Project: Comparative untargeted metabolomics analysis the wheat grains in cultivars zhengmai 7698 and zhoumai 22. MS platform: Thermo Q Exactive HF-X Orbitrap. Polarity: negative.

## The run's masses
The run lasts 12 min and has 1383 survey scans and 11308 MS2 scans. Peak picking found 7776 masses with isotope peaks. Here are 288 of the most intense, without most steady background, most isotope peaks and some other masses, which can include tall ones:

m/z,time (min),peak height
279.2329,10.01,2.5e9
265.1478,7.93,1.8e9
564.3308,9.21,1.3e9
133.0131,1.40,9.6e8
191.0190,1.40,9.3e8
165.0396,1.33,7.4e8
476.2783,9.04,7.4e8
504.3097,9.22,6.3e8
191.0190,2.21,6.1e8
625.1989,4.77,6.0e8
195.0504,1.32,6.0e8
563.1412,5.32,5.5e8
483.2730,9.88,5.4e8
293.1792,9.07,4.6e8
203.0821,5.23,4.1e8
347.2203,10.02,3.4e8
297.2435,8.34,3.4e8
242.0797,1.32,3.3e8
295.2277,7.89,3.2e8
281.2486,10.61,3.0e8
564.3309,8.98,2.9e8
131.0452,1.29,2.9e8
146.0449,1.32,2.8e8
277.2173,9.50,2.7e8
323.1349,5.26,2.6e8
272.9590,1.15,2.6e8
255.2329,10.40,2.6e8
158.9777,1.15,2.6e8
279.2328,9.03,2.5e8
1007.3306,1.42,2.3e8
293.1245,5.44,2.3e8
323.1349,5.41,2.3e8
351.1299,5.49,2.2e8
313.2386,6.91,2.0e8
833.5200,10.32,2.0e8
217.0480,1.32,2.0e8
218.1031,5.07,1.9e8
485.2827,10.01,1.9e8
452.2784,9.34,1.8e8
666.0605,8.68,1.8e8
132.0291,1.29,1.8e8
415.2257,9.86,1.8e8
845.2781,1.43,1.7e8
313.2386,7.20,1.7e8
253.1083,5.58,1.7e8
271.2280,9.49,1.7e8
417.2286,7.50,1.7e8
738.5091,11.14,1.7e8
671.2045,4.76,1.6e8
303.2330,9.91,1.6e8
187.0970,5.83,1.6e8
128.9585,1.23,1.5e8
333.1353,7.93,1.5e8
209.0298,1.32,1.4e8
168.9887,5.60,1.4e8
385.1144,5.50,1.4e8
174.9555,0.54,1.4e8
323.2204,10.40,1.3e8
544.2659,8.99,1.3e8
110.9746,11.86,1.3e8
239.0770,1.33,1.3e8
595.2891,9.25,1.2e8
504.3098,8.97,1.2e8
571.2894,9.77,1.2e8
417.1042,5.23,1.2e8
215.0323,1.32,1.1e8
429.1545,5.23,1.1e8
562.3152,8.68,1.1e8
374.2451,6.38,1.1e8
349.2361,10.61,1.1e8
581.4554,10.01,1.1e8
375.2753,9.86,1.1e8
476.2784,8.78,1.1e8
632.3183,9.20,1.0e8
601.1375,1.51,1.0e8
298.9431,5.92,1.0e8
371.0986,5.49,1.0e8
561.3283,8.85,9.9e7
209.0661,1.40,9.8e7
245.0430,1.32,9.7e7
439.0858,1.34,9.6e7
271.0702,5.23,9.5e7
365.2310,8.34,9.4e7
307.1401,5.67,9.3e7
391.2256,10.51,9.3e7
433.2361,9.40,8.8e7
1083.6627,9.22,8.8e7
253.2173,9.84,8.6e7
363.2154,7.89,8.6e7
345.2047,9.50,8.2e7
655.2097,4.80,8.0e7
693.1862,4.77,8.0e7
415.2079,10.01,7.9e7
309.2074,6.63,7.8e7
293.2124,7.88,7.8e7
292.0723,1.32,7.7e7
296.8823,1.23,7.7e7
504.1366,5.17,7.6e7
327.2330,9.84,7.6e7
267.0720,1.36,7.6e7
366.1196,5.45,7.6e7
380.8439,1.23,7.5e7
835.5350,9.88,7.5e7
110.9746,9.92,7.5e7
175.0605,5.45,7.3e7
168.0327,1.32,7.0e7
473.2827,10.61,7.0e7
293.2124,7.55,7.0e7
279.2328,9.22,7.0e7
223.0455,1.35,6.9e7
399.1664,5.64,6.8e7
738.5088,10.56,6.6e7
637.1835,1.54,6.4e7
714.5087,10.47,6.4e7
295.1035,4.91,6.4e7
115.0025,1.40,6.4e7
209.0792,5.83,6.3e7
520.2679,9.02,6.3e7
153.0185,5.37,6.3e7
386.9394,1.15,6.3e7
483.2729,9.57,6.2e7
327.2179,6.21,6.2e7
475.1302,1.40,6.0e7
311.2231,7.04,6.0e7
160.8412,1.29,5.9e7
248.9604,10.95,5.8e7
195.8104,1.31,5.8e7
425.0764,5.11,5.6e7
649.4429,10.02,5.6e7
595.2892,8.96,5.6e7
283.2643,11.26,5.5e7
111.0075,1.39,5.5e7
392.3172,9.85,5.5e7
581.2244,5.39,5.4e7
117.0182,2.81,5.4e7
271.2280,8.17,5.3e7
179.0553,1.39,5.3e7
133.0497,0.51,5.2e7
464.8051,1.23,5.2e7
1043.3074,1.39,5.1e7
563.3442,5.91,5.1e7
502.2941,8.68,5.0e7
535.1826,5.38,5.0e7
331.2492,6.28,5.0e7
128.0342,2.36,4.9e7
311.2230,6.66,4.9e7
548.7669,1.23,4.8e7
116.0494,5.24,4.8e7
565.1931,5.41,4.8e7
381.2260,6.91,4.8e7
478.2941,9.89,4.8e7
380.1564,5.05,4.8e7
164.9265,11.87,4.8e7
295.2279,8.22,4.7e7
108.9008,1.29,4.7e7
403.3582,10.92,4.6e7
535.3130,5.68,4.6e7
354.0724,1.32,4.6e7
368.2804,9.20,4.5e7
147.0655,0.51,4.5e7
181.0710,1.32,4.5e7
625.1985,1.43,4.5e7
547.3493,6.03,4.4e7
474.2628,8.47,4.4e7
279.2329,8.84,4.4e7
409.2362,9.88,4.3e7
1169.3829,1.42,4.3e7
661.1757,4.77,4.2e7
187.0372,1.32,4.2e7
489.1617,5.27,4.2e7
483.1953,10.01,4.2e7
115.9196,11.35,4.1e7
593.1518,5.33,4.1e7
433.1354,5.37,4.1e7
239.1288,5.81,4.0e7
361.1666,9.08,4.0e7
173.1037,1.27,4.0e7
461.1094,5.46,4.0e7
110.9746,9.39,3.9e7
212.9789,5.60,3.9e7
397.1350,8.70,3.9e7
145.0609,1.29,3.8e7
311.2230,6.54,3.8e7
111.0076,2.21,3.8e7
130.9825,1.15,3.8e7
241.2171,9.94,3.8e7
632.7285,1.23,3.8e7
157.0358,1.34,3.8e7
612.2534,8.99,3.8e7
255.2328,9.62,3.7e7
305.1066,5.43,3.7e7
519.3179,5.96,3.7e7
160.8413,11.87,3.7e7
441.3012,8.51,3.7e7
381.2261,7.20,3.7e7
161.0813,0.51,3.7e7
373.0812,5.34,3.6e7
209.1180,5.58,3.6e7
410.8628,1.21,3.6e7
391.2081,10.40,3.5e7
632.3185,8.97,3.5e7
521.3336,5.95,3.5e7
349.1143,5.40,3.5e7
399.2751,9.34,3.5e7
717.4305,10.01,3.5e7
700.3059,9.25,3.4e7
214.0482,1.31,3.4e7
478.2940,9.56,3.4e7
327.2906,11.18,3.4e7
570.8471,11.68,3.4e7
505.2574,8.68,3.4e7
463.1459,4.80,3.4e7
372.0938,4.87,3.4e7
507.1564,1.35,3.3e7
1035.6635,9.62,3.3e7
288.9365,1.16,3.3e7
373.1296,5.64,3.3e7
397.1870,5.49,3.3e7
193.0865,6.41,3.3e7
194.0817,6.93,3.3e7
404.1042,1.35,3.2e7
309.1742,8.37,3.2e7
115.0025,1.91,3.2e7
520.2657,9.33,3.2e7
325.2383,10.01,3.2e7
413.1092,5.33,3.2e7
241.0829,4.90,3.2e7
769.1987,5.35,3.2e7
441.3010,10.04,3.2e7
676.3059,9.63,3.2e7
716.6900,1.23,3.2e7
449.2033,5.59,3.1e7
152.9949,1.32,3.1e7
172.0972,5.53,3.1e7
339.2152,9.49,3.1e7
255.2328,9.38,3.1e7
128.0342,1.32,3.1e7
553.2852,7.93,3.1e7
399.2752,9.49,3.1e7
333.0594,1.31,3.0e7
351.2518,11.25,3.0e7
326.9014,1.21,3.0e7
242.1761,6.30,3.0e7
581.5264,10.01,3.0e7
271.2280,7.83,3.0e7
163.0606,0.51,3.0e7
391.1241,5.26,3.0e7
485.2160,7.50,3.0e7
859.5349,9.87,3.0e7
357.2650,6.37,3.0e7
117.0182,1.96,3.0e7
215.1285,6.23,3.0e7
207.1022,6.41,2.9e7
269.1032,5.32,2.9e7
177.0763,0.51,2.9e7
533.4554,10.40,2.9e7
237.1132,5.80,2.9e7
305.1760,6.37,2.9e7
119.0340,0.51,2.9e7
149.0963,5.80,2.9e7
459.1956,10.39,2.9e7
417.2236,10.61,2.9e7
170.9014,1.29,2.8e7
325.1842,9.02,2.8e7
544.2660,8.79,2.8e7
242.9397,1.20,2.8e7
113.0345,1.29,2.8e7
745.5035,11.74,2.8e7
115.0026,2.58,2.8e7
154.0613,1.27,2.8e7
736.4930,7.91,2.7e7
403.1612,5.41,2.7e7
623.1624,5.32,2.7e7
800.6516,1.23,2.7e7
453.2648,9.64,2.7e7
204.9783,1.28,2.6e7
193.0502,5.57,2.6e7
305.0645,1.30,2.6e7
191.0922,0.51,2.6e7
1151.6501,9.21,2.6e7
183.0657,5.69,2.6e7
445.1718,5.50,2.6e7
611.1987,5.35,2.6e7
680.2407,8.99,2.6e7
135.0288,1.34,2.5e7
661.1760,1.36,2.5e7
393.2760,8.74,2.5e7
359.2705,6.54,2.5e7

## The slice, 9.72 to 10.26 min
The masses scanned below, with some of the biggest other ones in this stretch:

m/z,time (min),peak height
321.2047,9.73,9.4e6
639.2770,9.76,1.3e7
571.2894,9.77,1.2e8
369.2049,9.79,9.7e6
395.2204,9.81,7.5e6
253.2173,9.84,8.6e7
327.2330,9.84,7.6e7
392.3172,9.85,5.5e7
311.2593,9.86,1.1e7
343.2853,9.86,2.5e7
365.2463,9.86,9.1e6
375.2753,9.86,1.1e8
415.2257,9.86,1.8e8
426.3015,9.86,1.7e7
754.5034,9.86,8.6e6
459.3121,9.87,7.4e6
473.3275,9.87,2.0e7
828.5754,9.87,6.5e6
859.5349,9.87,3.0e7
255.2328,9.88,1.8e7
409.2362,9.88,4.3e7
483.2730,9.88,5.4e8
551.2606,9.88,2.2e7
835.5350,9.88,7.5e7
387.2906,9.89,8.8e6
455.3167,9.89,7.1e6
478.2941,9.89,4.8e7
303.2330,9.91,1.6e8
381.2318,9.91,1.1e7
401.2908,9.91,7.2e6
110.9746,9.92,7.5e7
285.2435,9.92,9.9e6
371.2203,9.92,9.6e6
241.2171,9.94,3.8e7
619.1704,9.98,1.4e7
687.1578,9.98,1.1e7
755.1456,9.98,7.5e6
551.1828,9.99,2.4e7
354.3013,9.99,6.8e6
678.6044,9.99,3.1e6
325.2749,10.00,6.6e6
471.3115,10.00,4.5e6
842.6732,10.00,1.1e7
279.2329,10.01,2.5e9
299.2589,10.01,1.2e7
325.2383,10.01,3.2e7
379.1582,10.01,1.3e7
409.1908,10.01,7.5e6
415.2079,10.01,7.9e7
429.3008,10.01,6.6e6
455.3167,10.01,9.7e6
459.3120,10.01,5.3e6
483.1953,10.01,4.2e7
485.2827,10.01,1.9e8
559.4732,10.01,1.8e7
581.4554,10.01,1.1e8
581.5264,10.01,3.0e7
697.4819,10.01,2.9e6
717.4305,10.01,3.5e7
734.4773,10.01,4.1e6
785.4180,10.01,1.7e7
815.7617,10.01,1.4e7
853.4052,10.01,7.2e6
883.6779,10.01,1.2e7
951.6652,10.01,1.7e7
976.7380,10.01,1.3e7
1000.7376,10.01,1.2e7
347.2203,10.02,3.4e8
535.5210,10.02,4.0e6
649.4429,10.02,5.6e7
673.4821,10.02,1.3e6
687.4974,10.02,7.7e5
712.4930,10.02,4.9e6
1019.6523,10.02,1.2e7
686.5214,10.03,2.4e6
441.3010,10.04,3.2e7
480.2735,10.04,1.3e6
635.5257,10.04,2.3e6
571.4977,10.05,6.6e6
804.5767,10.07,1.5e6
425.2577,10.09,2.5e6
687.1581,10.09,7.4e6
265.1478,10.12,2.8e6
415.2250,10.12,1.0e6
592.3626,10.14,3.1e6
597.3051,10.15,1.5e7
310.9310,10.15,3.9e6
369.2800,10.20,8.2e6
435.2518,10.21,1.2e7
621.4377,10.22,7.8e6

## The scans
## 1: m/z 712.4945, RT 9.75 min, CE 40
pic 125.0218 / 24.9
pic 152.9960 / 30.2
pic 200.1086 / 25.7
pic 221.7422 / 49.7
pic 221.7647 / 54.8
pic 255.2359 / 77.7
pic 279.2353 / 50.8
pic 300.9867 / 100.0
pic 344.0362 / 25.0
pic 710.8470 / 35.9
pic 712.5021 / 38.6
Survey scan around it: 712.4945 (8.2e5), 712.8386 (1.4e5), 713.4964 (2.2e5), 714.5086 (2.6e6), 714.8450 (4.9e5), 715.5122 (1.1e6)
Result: Ion formula probably C39H71NO8P-. A better scan would help confirm this.

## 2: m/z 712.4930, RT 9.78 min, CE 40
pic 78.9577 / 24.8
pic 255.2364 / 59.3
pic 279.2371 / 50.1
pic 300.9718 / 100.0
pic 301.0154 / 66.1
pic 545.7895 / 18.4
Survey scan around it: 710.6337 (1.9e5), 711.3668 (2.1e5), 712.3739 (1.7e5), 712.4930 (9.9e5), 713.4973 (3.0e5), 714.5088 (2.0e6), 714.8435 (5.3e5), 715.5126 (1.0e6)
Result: The ion is C39H71NO8P-. A better scan would help confirm this. Much of the strong signal is not assigned to this ion.

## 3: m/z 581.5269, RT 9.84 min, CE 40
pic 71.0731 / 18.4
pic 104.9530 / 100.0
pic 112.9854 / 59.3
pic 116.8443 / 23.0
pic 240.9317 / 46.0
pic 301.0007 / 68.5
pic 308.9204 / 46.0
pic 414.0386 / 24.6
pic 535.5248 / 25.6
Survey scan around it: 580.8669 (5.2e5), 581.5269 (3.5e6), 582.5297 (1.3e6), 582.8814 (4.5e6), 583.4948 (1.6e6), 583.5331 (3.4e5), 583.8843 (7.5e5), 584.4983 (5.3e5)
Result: Reads as inorganic or metal-containing ion. Confidence 0.80.

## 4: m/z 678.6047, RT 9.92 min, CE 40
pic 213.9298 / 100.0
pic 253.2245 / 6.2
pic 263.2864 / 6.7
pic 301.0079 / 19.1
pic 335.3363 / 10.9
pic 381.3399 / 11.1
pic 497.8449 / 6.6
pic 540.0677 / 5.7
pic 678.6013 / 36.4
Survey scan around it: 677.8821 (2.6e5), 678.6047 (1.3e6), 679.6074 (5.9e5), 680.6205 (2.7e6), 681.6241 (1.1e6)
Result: Ion formula probably C42H80NO5-. A better scan would help confirm this. Much of the strong signal is not assigned to this ion.

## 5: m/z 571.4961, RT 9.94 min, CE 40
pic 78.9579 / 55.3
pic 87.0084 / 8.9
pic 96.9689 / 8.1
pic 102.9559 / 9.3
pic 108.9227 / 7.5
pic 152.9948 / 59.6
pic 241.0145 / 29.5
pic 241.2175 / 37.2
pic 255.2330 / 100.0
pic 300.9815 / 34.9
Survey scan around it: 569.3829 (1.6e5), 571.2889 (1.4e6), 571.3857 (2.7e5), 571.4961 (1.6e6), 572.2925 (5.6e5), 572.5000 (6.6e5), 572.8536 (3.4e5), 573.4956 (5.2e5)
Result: Ion formula probably C34H68ClN2O2-. This ion alone may not settle the call. The spectrum may be mixed.

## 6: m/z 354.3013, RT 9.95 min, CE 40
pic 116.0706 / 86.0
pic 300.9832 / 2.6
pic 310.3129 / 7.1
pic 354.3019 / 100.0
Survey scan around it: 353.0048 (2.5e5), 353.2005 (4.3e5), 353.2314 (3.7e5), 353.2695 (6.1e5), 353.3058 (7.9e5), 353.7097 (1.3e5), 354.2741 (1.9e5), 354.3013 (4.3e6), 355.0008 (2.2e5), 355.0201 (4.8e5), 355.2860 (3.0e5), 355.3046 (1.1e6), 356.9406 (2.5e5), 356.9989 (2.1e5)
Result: Ranked ion formulas (unconfirmed): C21H40NO3-, score 0.90. The first would be C21H41NO3 as [M-H]-.

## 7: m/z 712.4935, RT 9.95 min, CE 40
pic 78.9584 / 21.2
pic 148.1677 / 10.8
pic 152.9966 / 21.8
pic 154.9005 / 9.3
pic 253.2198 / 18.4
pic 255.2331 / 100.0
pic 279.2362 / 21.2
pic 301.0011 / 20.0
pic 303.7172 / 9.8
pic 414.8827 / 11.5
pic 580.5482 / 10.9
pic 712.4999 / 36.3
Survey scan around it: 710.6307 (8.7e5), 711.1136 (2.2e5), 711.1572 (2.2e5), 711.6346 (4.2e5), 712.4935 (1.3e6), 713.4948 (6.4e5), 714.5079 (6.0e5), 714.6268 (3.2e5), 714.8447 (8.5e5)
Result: Ion formula probably C39H71NO8P-. A better scan would help confirm this.

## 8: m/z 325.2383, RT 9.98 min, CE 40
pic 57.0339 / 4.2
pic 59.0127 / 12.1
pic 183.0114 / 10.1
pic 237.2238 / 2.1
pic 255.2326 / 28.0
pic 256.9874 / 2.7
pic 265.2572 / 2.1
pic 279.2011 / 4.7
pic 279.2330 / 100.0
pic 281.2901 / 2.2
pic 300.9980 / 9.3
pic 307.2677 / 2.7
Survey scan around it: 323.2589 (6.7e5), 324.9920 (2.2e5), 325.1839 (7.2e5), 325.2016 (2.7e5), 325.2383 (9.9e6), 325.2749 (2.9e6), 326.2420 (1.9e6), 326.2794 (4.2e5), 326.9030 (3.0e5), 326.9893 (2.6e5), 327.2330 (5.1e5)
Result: Ion formula probably C19H33O4-.

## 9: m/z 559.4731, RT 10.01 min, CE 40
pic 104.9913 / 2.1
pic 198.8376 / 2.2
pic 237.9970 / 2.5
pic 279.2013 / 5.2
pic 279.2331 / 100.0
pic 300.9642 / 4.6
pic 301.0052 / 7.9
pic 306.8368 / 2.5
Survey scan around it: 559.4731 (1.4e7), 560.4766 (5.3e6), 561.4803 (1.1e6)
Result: Elutes with scan 8, and the two masses fit one molecule, C18H32O2, as [M+HCOO]- there and [2M-H]- here. So this ion is probably C36H63O4-.

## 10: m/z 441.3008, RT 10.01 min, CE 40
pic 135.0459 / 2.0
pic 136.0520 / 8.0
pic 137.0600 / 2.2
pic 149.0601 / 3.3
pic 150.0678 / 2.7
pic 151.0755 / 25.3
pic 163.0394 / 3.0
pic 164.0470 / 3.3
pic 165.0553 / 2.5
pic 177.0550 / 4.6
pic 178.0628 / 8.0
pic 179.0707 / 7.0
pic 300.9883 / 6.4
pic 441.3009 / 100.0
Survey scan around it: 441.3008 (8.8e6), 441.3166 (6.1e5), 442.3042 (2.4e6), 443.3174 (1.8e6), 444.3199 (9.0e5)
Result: The ion is C28H41O4-. Confidence 0.95.
Fragment ions: 441.3009: C28H41O4- (precursor); 179.0707: C10H11O3-; 178.0628: C10H10O3-•; 177.0550: C10H9O3-; 165.0553: C9H9O3-; 164.0470: C9H8O3-•; 163.0394: C9H7O3-; 151.0755: C9H11O2-; 150.0678: C9H10O2-•; 149.0601: C9H9O2-; 137.0600: C8H9O2-; 136.0520: C8H8O2-•

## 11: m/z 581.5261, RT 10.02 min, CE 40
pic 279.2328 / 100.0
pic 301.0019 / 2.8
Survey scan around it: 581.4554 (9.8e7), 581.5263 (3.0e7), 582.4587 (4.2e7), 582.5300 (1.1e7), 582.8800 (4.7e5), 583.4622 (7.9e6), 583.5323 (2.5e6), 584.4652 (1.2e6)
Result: Ion formula probably C35H69N2O4-. This ion alone may not settle the call. The spectrum may be mixed.

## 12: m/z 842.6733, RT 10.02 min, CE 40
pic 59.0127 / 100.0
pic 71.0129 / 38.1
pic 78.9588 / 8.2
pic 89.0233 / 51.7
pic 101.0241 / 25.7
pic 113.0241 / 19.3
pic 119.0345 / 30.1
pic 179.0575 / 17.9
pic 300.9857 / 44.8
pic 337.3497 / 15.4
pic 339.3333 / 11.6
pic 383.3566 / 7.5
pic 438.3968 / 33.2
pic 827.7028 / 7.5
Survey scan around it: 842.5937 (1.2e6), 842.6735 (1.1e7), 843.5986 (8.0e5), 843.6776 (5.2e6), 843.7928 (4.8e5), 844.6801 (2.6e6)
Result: Likely formula C48H93NO10 ([M-H]-, ion C48H92NO10-). Confidence 0.77.
Fragment ions: 179.0575: C9H9NO3-•; 119.0345: C4H7O4-; 113.0241: C5H5O3-; 101.0241: C4H5O3-; 89.0233: C3H5O3-; 71.0129: C3H3O2-; 59.0127: C2H3O2-

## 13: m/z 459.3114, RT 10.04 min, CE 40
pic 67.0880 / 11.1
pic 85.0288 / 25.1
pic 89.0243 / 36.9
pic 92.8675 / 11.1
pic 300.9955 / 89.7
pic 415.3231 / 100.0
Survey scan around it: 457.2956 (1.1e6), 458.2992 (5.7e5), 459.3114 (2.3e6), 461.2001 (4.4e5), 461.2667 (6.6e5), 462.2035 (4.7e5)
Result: No annotation.

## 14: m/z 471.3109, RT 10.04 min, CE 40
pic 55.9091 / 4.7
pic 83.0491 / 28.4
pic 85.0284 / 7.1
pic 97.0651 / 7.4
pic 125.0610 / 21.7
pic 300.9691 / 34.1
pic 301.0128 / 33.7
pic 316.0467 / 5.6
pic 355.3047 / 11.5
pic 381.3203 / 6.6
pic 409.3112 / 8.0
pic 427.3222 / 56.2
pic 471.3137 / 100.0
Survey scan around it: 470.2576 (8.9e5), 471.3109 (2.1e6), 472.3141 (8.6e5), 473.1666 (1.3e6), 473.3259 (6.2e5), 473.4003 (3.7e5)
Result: Not annotated.

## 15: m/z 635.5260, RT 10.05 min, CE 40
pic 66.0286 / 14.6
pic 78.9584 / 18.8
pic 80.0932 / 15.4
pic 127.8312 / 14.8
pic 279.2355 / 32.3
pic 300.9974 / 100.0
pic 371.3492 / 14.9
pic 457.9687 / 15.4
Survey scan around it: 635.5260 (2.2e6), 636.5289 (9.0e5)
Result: Ion formula probably C39H71O6-. Much of the strong signal is not assigned to this ion.

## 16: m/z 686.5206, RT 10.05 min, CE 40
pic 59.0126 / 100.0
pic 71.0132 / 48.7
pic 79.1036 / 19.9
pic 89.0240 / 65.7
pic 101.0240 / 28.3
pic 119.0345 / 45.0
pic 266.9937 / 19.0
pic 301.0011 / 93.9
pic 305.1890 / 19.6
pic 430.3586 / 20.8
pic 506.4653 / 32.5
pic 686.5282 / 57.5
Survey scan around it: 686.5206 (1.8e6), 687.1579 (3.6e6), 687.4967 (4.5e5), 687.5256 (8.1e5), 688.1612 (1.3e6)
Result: Unassigned. The spectrum may be mixed.

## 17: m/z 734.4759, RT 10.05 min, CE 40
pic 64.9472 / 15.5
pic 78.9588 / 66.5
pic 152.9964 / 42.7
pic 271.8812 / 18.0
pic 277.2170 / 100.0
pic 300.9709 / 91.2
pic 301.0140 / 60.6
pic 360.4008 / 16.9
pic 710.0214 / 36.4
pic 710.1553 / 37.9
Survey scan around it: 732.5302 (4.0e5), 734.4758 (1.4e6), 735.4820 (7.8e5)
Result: The ion is C41H69NO8P-.

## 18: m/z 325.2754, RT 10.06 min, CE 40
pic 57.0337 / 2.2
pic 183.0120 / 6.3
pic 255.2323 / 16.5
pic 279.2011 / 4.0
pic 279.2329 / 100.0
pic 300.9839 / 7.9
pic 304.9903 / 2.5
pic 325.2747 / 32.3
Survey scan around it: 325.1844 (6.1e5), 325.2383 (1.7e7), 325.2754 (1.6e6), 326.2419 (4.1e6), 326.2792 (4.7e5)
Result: The ion is C20H37O3-. The spectrum may be mixed.

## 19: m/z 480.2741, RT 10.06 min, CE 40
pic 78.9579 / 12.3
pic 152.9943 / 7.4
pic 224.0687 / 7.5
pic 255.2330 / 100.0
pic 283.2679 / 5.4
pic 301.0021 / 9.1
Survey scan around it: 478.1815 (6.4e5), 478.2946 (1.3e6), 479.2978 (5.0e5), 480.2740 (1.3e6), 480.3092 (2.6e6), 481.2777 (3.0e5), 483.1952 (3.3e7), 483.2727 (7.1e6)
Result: The ion is C22H43NO8P-. A better scan would help confirm this. The spectrum may be mixed.

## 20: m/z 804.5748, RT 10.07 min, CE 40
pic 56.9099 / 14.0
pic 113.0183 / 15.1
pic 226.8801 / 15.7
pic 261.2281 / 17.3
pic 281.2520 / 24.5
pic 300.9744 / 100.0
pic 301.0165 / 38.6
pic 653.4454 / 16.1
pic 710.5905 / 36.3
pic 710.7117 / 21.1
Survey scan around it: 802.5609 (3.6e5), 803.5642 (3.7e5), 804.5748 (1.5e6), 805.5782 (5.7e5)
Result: Ion formula probably C43H83NO10P-.

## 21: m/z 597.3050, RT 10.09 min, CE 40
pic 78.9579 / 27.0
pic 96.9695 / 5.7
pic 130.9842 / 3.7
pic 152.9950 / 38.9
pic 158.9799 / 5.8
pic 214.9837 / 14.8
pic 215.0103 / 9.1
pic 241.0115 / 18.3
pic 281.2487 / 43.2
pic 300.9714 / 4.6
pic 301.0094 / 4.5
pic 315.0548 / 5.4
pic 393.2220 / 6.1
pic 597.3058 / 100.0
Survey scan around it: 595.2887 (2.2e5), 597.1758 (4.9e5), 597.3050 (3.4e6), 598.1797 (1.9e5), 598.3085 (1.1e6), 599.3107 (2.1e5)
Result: lysophosphatidylinositol; LPI 18:1; C27H51O12P; [M-H]-.
Fragment ions: 597.3058: C27H50O12P- (precursor); 301.0094: C11H10O8P-; 215.0103: C8H8O5P-; 152.9950: C3H6O5P-; 96.9695: H2O4P-; 78.9579: O3P-

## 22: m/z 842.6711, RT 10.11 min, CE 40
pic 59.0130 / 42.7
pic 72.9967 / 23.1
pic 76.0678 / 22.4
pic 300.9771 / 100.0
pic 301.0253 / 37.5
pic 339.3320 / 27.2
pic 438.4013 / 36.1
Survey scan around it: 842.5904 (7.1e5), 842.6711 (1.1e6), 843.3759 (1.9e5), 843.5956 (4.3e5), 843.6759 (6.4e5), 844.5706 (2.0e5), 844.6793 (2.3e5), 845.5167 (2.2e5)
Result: Ion formula probably C48H92NO10-. A better scan would help confirm this. Much of the strong signal is not assigned to this ion.

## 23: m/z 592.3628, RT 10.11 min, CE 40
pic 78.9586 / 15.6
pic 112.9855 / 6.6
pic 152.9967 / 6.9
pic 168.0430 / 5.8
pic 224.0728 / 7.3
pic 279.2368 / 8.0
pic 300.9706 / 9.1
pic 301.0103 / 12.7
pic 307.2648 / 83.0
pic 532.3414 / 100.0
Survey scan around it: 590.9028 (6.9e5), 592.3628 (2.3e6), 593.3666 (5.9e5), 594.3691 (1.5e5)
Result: The ion is C29H55NO9P-. A better scan would help confirm this.

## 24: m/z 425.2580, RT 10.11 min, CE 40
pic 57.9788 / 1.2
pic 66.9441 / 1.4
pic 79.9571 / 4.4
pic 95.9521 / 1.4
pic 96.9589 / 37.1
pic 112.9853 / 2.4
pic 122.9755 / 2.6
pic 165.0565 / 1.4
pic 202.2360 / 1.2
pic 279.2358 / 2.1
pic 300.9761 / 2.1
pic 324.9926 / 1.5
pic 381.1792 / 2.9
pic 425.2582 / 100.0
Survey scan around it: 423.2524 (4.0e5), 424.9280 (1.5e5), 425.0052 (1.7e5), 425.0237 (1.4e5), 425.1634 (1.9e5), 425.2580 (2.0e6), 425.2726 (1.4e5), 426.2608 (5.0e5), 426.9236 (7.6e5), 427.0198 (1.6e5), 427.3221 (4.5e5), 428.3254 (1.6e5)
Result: Ranked ion formulas (unconfirmed): C20H41O7S-, score 0.26.

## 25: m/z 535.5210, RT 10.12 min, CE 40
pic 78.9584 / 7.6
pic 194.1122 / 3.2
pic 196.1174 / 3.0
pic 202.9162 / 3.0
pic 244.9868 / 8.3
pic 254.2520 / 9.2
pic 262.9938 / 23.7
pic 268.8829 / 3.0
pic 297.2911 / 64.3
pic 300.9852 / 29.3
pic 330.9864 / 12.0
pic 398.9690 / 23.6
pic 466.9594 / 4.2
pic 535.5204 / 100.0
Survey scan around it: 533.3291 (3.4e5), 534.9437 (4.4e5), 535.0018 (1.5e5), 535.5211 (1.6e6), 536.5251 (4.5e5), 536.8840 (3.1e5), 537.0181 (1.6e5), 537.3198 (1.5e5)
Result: Comes out with scan 11, and together they fit one molecule, C34H68N2O2, as [M+HCOO]- there and [M-H]- here. So this ion is probably C34H67N2O2-.

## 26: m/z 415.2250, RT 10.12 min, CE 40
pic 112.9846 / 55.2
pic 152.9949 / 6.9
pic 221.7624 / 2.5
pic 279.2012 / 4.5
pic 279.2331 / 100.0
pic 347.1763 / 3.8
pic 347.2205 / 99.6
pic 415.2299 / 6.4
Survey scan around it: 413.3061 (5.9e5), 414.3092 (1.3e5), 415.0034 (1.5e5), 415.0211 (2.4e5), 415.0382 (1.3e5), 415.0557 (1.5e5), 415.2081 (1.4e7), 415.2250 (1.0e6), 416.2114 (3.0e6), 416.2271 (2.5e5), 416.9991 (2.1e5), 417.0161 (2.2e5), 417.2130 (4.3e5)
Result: Ion formula probably C21H36O6P-. This ion alone may not settle the call. The spectrum may be mixed.

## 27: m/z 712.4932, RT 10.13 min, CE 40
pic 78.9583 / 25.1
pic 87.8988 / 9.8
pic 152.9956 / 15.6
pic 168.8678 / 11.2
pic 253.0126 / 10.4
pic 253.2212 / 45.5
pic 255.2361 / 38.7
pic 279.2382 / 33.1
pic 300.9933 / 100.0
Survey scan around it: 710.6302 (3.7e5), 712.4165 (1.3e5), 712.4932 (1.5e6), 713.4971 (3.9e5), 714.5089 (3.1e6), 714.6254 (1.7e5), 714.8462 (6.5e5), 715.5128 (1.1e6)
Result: Ion formula probably C39H71NO8P-. A better scan would help confirm this.

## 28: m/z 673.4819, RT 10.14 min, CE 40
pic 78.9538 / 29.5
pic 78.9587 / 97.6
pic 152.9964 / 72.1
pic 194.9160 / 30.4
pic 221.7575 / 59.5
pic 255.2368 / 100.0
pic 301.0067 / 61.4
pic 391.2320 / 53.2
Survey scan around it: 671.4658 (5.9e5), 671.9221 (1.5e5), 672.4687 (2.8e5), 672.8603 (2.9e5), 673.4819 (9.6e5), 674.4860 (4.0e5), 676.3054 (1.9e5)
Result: Ion formula probably C37H70O8P-.

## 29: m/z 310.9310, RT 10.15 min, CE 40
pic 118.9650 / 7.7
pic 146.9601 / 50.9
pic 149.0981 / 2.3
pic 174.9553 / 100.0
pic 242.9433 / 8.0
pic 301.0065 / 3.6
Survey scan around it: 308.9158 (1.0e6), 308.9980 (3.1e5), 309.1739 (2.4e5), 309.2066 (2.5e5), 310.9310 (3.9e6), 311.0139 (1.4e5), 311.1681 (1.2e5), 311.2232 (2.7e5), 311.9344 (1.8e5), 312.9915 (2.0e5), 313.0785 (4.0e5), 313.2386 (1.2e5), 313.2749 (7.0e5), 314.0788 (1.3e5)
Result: Reads as inorganic or metal-containing ion. Confidence 0.80.

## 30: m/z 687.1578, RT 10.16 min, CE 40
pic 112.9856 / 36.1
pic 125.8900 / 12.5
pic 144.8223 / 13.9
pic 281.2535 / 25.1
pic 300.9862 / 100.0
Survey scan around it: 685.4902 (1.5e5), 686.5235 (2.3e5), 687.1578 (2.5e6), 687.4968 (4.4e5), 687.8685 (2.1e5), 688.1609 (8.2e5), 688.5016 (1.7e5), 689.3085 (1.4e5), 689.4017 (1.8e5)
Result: Ranked ion formulas (unconfirmed): C40H26F3N2O4S-, score 0.22.

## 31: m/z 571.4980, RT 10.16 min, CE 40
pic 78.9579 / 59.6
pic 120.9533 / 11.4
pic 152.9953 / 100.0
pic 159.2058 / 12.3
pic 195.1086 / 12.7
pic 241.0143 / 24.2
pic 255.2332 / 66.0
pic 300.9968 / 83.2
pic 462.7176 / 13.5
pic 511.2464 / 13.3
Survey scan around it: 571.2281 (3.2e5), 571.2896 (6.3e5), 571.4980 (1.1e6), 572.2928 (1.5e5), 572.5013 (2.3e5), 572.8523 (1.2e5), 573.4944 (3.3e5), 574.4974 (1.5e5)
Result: Appears at about the same time as scan 25, and the two masses fit one molecule, C34H68N2O2, as [M-H]- there and [M+Cl]- here. The ion is then C34H68ClN2O2-.

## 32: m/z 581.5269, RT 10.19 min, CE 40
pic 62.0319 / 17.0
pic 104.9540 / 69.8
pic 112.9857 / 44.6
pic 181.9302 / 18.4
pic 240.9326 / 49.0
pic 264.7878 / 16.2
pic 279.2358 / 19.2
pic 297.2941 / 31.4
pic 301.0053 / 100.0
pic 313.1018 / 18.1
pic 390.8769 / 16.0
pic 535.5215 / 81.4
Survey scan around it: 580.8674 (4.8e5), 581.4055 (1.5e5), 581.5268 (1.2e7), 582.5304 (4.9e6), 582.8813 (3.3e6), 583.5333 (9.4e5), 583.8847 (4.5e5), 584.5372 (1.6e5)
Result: Elutes with scan 25, and the two masses fit one molecule, C34H68N2O2, as [M-H]- there and [M+HCOO]- here. Without that clue: Reads as inorganic or metal-containing ion. Confidence 0.80.

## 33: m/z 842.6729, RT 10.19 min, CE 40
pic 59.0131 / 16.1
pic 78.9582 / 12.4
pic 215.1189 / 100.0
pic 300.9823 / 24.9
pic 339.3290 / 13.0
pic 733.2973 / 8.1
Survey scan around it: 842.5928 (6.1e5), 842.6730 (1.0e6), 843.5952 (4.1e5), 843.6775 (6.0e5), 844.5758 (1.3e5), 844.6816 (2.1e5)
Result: Ion formula probably C48H92NO10-. Much of the strong signal is not assigned to this ion.

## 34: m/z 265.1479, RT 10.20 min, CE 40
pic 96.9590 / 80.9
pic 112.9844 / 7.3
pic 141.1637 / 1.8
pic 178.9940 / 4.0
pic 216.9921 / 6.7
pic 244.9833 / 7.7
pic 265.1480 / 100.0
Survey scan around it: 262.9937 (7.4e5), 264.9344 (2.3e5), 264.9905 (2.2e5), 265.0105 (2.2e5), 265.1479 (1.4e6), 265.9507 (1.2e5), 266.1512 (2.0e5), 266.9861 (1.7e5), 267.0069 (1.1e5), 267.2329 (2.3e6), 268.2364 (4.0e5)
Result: Ranked ion formulas (unconfirmed): C12H25O4S-, score 0.51. The first would be C12H26O4S as [M-H]-.

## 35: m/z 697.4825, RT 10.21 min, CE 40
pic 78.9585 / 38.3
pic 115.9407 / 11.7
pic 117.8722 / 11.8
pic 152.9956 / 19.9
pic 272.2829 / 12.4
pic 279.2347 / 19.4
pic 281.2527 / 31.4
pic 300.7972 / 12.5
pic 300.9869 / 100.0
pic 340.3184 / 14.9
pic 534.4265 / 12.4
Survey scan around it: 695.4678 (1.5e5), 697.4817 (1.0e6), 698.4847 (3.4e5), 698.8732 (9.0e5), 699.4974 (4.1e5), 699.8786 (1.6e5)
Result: Ion formula probably C39H70O8P-. Much of the strong signal is not assigned to this ion.

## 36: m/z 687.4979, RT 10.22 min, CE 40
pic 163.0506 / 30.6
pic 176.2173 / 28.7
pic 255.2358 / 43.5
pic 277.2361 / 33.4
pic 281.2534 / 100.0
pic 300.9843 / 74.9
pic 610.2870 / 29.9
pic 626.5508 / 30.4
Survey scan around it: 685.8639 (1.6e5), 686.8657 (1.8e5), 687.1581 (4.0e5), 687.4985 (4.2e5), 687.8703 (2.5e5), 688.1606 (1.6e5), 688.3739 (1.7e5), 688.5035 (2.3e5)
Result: Likely formula C38H73O8P ([M-H]-, ion C38H72O8P-). Much of the strong signal is not assigned to this ion. The spectrum may be mixed.

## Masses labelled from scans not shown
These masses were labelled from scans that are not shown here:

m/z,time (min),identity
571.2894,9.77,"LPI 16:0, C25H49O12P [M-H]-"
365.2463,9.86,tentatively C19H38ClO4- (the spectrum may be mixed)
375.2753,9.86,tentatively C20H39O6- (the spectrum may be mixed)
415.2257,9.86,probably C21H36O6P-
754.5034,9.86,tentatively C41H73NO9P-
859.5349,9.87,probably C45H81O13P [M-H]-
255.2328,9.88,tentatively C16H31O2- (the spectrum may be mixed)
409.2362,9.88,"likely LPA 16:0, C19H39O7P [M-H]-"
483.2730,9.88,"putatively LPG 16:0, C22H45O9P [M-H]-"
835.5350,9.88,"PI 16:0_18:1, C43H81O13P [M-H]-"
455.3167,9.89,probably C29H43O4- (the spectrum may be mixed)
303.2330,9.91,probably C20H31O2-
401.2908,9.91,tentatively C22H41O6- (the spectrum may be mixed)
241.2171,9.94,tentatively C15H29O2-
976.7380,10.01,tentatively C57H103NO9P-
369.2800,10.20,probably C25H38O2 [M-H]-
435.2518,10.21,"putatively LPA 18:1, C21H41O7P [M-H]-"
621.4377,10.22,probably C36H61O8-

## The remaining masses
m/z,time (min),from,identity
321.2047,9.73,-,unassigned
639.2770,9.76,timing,probably [M-H+HCOONa]- of the molecule that gives 571.2894 (LPI 16:0)
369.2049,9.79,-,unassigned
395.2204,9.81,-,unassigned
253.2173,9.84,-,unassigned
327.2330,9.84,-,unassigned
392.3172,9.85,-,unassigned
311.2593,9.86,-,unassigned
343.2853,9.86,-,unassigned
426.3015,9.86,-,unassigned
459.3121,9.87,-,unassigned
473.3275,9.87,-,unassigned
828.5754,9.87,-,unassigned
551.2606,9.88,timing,probably [M-H+HCOONa]- of the molecule that gives 483.2730 (putatively LPG 16:0)
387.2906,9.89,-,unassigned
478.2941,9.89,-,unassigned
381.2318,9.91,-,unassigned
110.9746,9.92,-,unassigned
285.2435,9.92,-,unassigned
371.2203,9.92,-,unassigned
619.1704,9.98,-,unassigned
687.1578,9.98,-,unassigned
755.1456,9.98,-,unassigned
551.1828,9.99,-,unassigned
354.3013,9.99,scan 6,unassigned
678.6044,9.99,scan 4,tentatively C42H80NO5- (the spectrum may be mixed)
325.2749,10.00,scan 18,probably C20H37O3- (the spectrum may be mixed)
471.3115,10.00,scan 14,unassigned
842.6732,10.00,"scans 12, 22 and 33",probably C48H93NO10 [M-H]-
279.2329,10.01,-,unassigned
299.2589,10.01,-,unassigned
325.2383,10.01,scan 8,"tentatively C19H33O4-, which with 347.2203 and 559.4732 fits [M+HCOO]- of C18H32O2"
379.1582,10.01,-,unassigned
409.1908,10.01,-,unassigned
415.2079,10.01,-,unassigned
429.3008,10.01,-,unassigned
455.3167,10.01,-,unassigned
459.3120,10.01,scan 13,unassigned
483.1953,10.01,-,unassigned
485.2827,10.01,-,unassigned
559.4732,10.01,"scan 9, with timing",probably [2M-H]- of the molecule that gives 325.2383 (tentatively C18H32O2)
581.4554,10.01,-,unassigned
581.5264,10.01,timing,probably [M+HCOO]- of the molecule that gives 535.5210 (C34H68N2O2)
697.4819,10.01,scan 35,tentatively C39H70O8P- (the spectrum may be mixed)
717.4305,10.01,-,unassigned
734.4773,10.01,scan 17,probably C41H69NO8P-
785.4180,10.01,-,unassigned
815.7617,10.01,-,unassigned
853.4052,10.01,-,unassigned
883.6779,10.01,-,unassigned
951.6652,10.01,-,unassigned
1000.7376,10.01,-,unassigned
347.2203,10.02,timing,probably [M-H+HCOONa]- of the molecule that gives 325.2383 (tentatively C18H32O2)
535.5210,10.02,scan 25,probably C34H68N2O2 [M-H]-
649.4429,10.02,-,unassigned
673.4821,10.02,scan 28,tentatively C37H70O8P-
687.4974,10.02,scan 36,probably C38H73O8P [M-H]- (the spectrum may be mixed)
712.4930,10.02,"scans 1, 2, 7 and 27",tentatively C39H71NO8P-
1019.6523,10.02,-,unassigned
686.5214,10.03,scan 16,unassigned
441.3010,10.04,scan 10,C28H41O4-
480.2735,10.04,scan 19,probably C22H43NO8P- (the spectrum may be mixed)
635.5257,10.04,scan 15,tentatively C39H71O6- (the spectrum may be mixed)
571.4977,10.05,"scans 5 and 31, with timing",probably [M+Cl]- of the molecule that gives 535.5210 (C34H68N2O2)
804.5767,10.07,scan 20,tentatively C43H83NO10P-
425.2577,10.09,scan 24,unassigned
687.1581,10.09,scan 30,unassigned
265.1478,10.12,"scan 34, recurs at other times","unassigned (perhaps background, or a peak's tail)"
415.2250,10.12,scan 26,tentatively C21H36O6P- (the spectrum may be mixed)
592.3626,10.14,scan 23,probably C29H55NO9P-
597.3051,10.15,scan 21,"LPI 18:1, C27H51O12P [M-H]-"
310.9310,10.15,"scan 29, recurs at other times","probably an inorganic or metal-containing ion (perhaps background, or a peak's tail)"

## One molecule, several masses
- At 9.77 min, 2 masses probably come from one molecule, LPI 16:0 (C25H49O12P): 571.2894 [M-H]- and 639.2770 [M-H+HCOONa]-.
- At 9.88 min, 2 masses probably come from one molecule, putatively LPG 16:0 (C22H45O9P): 483.2730 [M-H]- and 551.2606 [M-H+HCOONa]-.
- At 10.01 min, 3 masses probably come from one molecule, C18H32O2: 325.2383 [M+HCOO]-, 347.2203 [M-H+HCOONa]- and 559.4732 [2M-H]-.
- At 10.02 min, 3 masses probably come from one molecule, C34H68N2O2: 535.5210 [M-H]-, 581.5264 [M+HCOO]- and 571.4977 [M+Cl]-.